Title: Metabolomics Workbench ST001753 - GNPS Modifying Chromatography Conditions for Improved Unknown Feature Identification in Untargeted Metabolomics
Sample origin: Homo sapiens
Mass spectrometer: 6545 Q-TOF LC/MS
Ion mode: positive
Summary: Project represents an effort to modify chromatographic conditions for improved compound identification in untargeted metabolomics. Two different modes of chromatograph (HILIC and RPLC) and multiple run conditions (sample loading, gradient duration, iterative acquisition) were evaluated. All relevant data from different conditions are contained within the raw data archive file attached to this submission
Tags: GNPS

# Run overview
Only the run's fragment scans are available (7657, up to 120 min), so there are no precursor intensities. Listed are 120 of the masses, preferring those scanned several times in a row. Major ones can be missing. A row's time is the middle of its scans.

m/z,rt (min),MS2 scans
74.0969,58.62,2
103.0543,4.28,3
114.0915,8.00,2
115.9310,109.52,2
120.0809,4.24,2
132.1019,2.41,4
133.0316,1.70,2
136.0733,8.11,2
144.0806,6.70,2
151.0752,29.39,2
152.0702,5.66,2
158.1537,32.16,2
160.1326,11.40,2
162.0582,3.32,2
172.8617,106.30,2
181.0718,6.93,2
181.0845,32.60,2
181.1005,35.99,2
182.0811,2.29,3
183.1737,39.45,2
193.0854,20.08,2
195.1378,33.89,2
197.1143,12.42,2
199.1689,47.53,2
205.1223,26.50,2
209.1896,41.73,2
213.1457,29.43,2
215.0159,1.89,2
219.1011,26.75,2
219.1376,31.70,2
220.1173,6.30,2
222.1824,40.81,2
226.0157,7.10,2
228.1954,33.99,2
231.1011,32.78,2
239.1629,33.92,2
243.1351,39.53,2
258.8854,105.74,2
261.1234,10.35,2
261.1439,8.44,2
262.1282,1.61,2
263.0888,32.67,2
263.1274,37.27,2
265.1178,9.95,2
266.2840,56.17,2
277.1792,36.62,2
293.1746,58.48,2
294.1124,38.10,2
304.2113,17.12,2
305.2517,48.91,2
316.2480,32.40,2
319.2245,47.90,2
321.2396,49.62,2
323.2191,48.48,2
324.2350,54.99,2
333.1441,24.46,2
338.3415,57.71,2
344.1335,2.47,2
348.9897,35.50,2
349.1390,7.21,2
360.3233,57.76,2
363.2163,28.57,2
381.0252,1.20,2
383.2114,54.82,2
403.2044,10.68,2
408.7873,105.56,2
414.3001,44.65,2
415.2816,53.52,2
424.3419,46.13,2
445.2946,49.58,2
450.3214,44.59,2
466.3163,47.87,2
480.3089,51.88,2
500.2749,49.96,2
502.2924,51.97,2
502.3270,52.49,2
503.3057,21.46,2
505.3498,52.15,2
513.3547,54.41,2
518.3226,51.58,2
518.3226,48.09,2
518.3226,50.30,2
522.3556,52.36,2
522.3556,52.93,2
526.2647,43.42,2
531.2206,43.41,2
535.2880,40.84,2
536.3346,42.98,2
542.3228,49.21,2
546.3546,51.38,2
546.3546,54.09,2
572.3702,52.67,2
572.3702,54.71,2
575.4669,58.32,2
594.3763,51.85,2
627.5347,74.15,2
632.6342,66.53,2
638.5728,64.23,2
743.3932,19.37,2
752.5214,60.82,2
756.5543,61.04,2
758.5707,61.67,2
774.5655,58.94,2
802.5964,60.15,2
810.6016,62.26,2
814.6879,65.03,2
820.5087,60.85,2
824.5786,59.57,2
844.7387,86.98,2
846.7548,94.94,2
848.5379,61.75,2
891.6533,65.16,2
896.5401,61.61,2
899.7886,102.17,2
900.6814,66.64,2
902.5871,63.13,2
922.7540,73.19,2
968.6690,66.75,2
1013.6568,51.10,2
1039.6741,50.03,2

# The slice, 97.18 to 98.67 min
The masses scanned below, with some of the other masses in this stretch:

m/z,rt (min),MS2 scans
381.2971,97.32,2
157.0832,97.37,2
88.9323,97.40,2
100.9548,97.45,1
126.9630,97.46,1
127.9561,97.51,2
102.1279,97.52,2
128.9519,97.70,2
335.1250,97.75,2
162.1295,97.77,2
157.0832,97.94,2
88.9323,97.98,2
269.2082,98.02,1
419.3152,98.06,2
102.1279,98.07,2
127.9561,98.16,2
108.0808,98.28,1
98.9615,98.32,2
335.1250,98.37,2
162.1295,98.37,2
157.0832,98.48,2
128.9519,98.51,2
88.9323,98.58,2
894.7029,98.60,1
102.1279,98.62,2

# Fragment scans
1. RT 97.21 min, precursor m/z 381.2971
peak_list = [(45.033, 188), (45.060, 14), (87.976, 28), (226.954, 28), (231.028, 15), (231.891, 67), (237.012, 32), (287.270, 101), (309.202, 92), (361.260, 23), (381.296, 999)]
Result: Likely formula C21H42O4 ([M+Na]+, ion C21H42NaO4+).
Peak formulas, by exact mass:
- m/z 45.033 C2H5O+
- m/z 309.202 C16H30NaO4+ (loss of C5H12)
- m/z 381.296 C21H42NaO4+ (precursor)

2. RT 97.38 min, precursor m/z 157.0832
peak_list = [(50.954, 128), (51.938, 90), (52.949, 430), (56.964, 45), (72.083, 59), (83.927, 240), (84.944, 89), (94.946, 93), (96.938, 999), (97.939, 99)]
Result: Reads as inorganic or metal-containing ion.

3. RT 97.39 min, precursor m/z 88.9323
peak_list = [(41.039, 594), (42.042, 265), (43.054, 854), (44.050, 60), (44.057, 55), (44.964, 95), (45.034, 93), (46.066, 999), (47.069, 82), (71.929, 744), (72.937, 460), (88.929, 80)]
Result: Probably not a sample metabolite as such: iron adduct ion, FeHO2+.

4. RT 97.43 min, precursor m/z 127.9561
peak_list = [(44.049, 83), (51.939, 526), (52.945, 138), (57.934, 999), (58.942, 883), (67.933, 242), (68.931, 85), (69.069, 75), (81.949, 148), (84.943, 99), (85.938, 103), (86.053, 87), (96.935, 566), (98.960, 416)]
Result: Reads as inorganic or metal-containing ion.

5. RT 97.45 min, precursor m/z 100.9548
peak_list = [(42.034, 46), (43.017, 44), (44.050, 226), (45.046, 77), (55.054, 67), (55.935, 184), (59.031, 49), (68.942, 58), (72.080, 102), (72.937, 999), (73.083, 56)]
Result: No annotation.

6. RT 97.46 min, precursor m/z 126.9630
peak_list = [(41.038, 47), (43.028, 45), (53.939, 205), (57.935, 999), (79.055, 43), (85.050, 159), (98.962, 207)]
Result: Reads as inorganic or metal-containing ion.

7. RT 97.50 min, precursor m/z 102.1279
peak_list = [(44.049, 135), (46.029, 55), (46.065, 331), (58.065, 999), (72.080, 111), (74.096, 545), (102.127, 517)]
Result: [M+H]+ of C6H15N; a weak lead is Triethylamine, CCN(CC)CC or something close to it. Likely class: Organonitrogen compounds.
Chance of each structure for C6H15N [M+H]+:
- Triethylamine, CCN(CC)CC 0.48
- something else 0.52
Peak formulas, by exact mass:
- m/z 44.049 C2H6N+ (loss of C4H10)
- m/z 46.065 C2H8N+ (loss of C4H8)
- m/z 58.065 C3H8N+ (loss of C3H8)
- m/z 72.080 C4H10N+ (loss of C2H6)
- m/z 74.096 C4H12N+ (loss of C2H4)
- m/z 102.127 C6H16N+ (precursor)

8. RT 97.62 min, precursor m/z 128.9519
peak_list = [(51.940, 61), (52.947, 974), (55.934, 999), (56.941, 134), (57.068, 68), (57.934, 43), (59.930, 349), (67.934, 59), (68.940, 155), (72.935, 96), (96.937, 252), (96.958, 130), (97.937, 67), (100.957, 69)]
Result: Reads as inorganic or metal-containing ion.

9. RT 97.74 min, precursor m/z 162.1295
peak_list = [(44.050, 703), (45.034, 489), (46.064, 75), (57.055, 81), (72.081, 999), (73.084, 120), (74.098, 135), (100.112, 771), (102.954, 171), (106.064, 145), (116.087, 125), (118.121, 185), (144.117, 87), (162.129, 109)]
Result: Precursor loses C2H6O to 116.087. By mass alone: 100.112 C6H14N+, 72.081 C4H10N+, 46.064 C2H8N+, 44.050 C2H6N+.

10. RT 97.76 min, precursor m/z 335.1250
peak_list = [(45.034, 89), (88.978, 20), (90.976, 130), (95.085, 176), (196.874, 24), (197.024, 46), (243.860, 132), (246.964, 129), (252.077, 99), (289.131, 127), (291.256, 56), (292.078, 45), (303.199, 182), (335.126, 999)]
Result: By mass alone: 95.085 C7H11+, 45.034 C2H5O+.

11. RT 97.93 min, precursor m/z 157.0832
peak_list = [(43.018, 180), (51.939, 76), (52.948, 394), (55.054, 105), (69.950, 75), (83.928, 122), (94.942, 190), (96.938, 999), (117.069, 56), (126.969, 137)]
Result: Reads as inorganic or metal-containing ion.

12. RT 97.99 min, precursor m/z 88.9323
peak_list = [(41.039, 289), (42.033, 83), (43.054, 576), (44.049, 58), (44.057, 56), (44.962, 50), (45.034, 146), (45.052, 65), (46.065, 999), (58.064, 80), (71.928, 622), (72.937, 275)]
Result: Probably not a sample metabolite as such: iron adduct ion, FeHO2+.

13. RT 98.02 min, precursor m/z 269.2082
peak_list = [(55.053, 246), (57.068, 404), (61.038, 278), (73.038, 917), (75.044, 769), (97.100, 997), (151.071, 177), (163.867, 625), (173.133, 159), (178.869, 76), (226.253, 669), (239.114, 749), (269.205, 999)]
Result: By mass alone: 97.100 C7H13+, 75.044 C3H7O2+.

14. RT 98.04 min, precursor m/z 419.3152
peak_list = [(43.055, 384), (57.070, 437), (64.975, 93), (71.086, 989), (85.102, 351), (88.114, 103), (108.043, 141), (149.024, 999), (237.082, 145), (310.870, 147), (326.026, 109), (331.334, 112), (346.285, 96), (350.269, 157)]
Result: Ion formula probably C26H43O4+. This spectrum alone may not be enough to confirm it.
Peak formulas, by exact mass:
- m/z 43.055 C3H7+
- m/z 57.070 C4H9+
- m/z 71.086 C5H11+
- m/z 85.102 C6H13+
- m/z 149.024 C8H5O3+
- m/z 331.334 C24H43+ (loss of C2O4)

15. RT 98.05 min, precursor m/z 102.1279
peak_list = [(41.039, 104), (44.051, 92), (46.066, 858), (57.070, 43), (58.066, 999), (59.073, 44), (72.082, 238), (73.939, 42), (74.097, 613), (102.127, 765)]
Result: [M+H]+ of C6H15N; a weak lead is Triethylamine, CCN(CC)CC or something close to it. Likely class: Organonitrogen compounds.
Chance of each structure for C6H15N [M+H]+:
- Triethylamine, CCN(CC)CC 0.48
- something else 0.52
Peak formulas, by exact mass:
- m/z 41.039 C3H5+
- m/z 46.066 C2H8N+ (loss of C4H8)
- m/z 57.070 C4H9+ (loss of C2H7N)
- m/z 58.066 C3H8N+ (loss of C3H8)
- m/z 74.097 C4H12N+ (loss of C2H4)
- m/z 102.127 C6H16N+ (precursor)

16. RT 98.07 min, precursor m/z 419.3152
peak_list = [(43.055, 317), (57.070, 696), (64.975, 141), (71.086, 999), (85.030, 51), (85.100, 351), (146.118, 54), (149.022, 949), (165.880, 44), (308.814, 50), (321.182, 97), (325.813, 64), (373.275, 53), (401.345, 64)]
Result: Ion formula probably C26H43O4+. This spectrum alone may not be enough to confirm it.
Peak formulas, by exact mass:
- m/z 57.070 C4H9+
- m/z 71.086 C5H11+
- m/z 85.100 C6H13+
- m/z 149.022 C8H5O3+

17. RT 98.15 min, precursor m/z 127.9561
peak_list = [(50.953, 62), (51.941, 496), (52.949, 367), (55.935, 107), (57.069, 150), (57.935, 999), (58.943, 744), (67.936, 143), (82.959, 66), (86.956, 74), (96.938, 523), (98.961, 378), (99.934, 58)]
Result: Reads as inorganic or metal-containing ion.

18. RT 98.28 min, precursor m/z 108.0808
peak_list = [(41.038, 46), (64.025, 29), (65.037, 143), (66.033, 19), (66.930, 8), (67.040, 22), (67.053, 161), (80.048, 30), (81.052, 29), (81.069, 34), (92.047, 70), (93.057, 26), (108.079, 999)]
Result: Ion formula probably C7H10N+. This spectrum alone may not be enough to confirm it.
Peak formulas, by exact mass:
- m/z 41.038 C3H5+ (loss of C4H5N)
- m/z 65.037 C5H5+ (loss of C2H5N)
- m/z 66.033 C4H4N+ (loss of C3H6)
- m/z 67.053 C5H7+ (loss of C2H3N)
- m/z 81.069 C6H9+ (loss of HCN)
- m/z 93.057 C6H7N+•
- m/z 108.079 C7H10N+ (precursor)

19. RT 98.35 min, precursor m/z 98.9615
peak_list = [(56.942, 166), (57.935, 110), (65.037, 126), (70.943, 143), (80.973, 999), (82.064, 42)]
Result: Reads as inorganic or metal-containing ion.

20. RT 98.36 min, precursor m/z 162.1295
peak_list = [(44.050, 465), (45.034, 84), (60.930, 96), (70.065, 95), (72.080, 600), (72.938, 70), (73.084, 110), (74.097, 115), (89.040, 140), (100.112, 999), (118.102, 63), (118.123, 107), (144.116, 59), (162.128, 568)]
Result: By mass alone: 100.112 C6H14N+, 74.097 C4H12N+, 72.080 C4H10N+, 70.065 C4H8N+, 44.050 C2H6N+.

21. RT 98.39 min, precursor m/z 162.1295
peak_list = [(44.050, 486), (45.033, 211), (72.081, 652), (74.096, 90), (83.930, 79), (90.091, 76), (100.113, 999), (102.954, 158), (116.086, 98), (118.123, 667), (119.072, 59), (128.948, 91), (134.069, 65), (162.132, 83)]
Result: By mass alone: 74.096 C4H12N+, 72.081 C4H10N+, 44.050 C2H6N+.

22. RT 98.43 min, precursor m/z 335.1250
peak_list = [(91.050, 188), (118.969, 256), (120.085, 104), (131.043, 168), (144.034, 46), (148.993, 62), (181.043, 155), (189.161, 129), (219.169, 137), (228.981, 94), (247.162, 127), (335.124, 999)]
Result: Ion formula probably C19H20NaO4+. A better scan would help confirm this.

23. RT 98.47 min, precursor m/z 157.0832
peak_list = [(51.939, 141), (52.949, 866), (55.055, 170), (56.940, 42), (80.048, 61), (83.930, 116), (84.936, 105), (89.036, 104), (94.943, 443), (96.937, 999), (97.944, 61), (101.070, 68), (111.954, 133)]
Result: Reads as inorganic or metal-containing ion.

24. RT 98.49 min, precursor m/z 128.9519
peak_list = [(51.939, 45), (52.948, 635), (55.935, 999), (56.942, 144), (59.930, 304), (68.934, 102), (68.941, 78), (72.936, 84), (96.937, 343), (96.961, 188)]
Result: Reads as inorganic or metal-containing ion.

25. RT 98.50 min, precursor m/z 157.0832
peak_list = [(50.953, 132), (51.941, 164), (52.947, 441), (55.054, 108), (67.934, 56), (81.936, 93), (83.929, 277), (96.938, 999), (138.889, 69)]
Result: Reads as inorganic or metal-containing ion.

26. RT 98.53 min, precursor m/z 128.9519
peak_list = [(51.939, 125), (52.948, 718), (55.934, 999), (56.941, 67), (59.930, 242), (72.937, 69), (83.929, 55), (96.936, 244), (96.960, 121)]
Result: Reads as inorganic or metal-containing ion.

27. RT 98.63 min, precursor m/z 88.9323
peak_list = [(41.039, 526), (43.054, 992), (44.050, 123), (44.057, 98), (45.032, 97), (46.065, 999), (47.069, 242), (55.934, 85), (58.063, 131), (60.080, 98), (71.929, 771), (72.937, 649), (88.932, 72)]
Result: Probably not a sample metabolite as such: iron adduct ion, FeHO2+.

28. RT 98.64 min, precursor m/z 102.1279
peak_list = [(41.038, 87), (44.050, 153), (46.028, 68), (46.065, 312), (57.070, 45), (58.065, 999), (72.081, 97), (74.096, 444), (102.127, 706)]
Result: [M+H]+ of C6H15N; a weak lead is Triethylamine, CCN(CC)CC or something close to it. Likely class: Organonitrogen compounds.
Chance of each structure for C6H15N [M+H]+:
- Triethylamine, CCN(CC)CC 0.48
- something else 0.52
Peak formulas, by exact mass:
- m/z 41.038 C3H5+
- m/z 44.050 C2H6N+ (loss of C4H10)
- m/z 46.065 C2H8N+ (loss of C4H8)
- m/z 57.070 C4H9+ (loss of C2H7N)
- m/z 58.065 C3H8N+ (loss of C3H8)
- m/z 72.081 C4H10N+ (loss of C2H6)
- m/z 74.096 C4H12N+ (loss of C2H4)
- m/z 102.127 C6H16N+ (precursor)

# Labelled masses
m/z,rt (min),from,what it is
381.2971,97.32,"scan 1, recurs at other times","probably C21H42O4 [M+Na]+ (perhaps background, or a peak's tail)"
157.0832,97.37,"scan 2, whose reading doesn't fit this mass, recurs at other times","unknown (perhaps background, or a peak's tail)"
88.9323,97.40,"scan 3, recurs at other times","probably an iron adduct ion (perhaps background, or a peak's tail)"
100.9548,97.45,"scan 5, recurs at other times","unknown (perhaps background, or a peak's tail)"
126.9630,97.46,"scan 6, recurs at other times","probably an inorganic or metal-containing ion (perhaps background, or a peak's tail)"
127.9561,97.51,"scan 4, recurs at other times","probably an inorganic or metal-containing ion (perhaps background, or a peak's tail)"
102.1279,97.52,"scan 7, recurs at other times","tentatively Triethylamine or an isomer, C6H15N [M+H]+, usually a lab contaminant (perhaps background, or a peak's tail)"
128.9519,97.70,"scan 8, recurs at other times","probably an inorganic or metal-containing ion (perhaps background, or a peak's tail)"
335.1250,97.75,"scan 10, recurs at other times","unknown (perhaps background, or a peak's tail)"
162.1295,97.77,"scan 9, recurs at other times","unknown (perhaps background, or a peak's tail)"
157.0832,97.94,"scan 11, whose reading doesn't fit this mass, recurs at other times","unknown (perhaps background, or a peak's tail)"
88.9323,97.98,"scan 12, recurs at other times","probably an iron adduct ion (perhaps background, or a peak's tail)"
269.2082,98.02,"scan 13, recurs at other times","unknown (perhaps background, or a peak's tail)"
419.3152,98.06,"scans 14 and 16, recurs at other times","tentatively C26H43O4+ (perhaps background, or a peak's tail)"
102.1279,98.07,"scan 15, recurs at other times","tentatively Triethylamine or an isomer, C6H15N [M+H]+, usually a lab contaminant (perhaps background, or a peak's tail)"
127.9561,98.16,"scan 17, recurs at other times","probably an inorganic or metal-containing ion (perhaps background, or a peak's tail)"
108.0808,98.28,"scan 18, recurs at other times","tentatively C7H10N+ (perhaps background, or a peak's tail)"
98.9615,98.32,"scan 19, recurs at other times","probably an inorganic or metal-containing ion (perhaps background, or a peak's tail)"
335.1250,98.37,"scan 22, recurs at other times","tentatively C19H20NaO4+ (perhaps background, or a peak's tail)"
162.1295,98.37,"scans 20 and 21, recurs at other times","unknown (perhaps background, or a peak's tail)"
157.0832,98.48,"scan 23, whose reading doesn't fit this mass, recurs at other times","unknown (perhaps background, or a peak's tail)"
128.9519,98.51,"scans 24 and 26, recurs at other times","probably an inorganic or metal-containing ion (perhaps background, or a peak's tail)"
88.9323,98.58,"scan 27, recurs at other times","probably an iron adduct ion (perhaps background, or a peak's tail)"
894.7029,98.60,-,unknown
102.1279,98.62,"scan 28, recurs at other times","tentatively Triethylamine or an isomer, C6H15N [M+H]+, usually a lab contaminant (perhaps background, or a peak's tail)"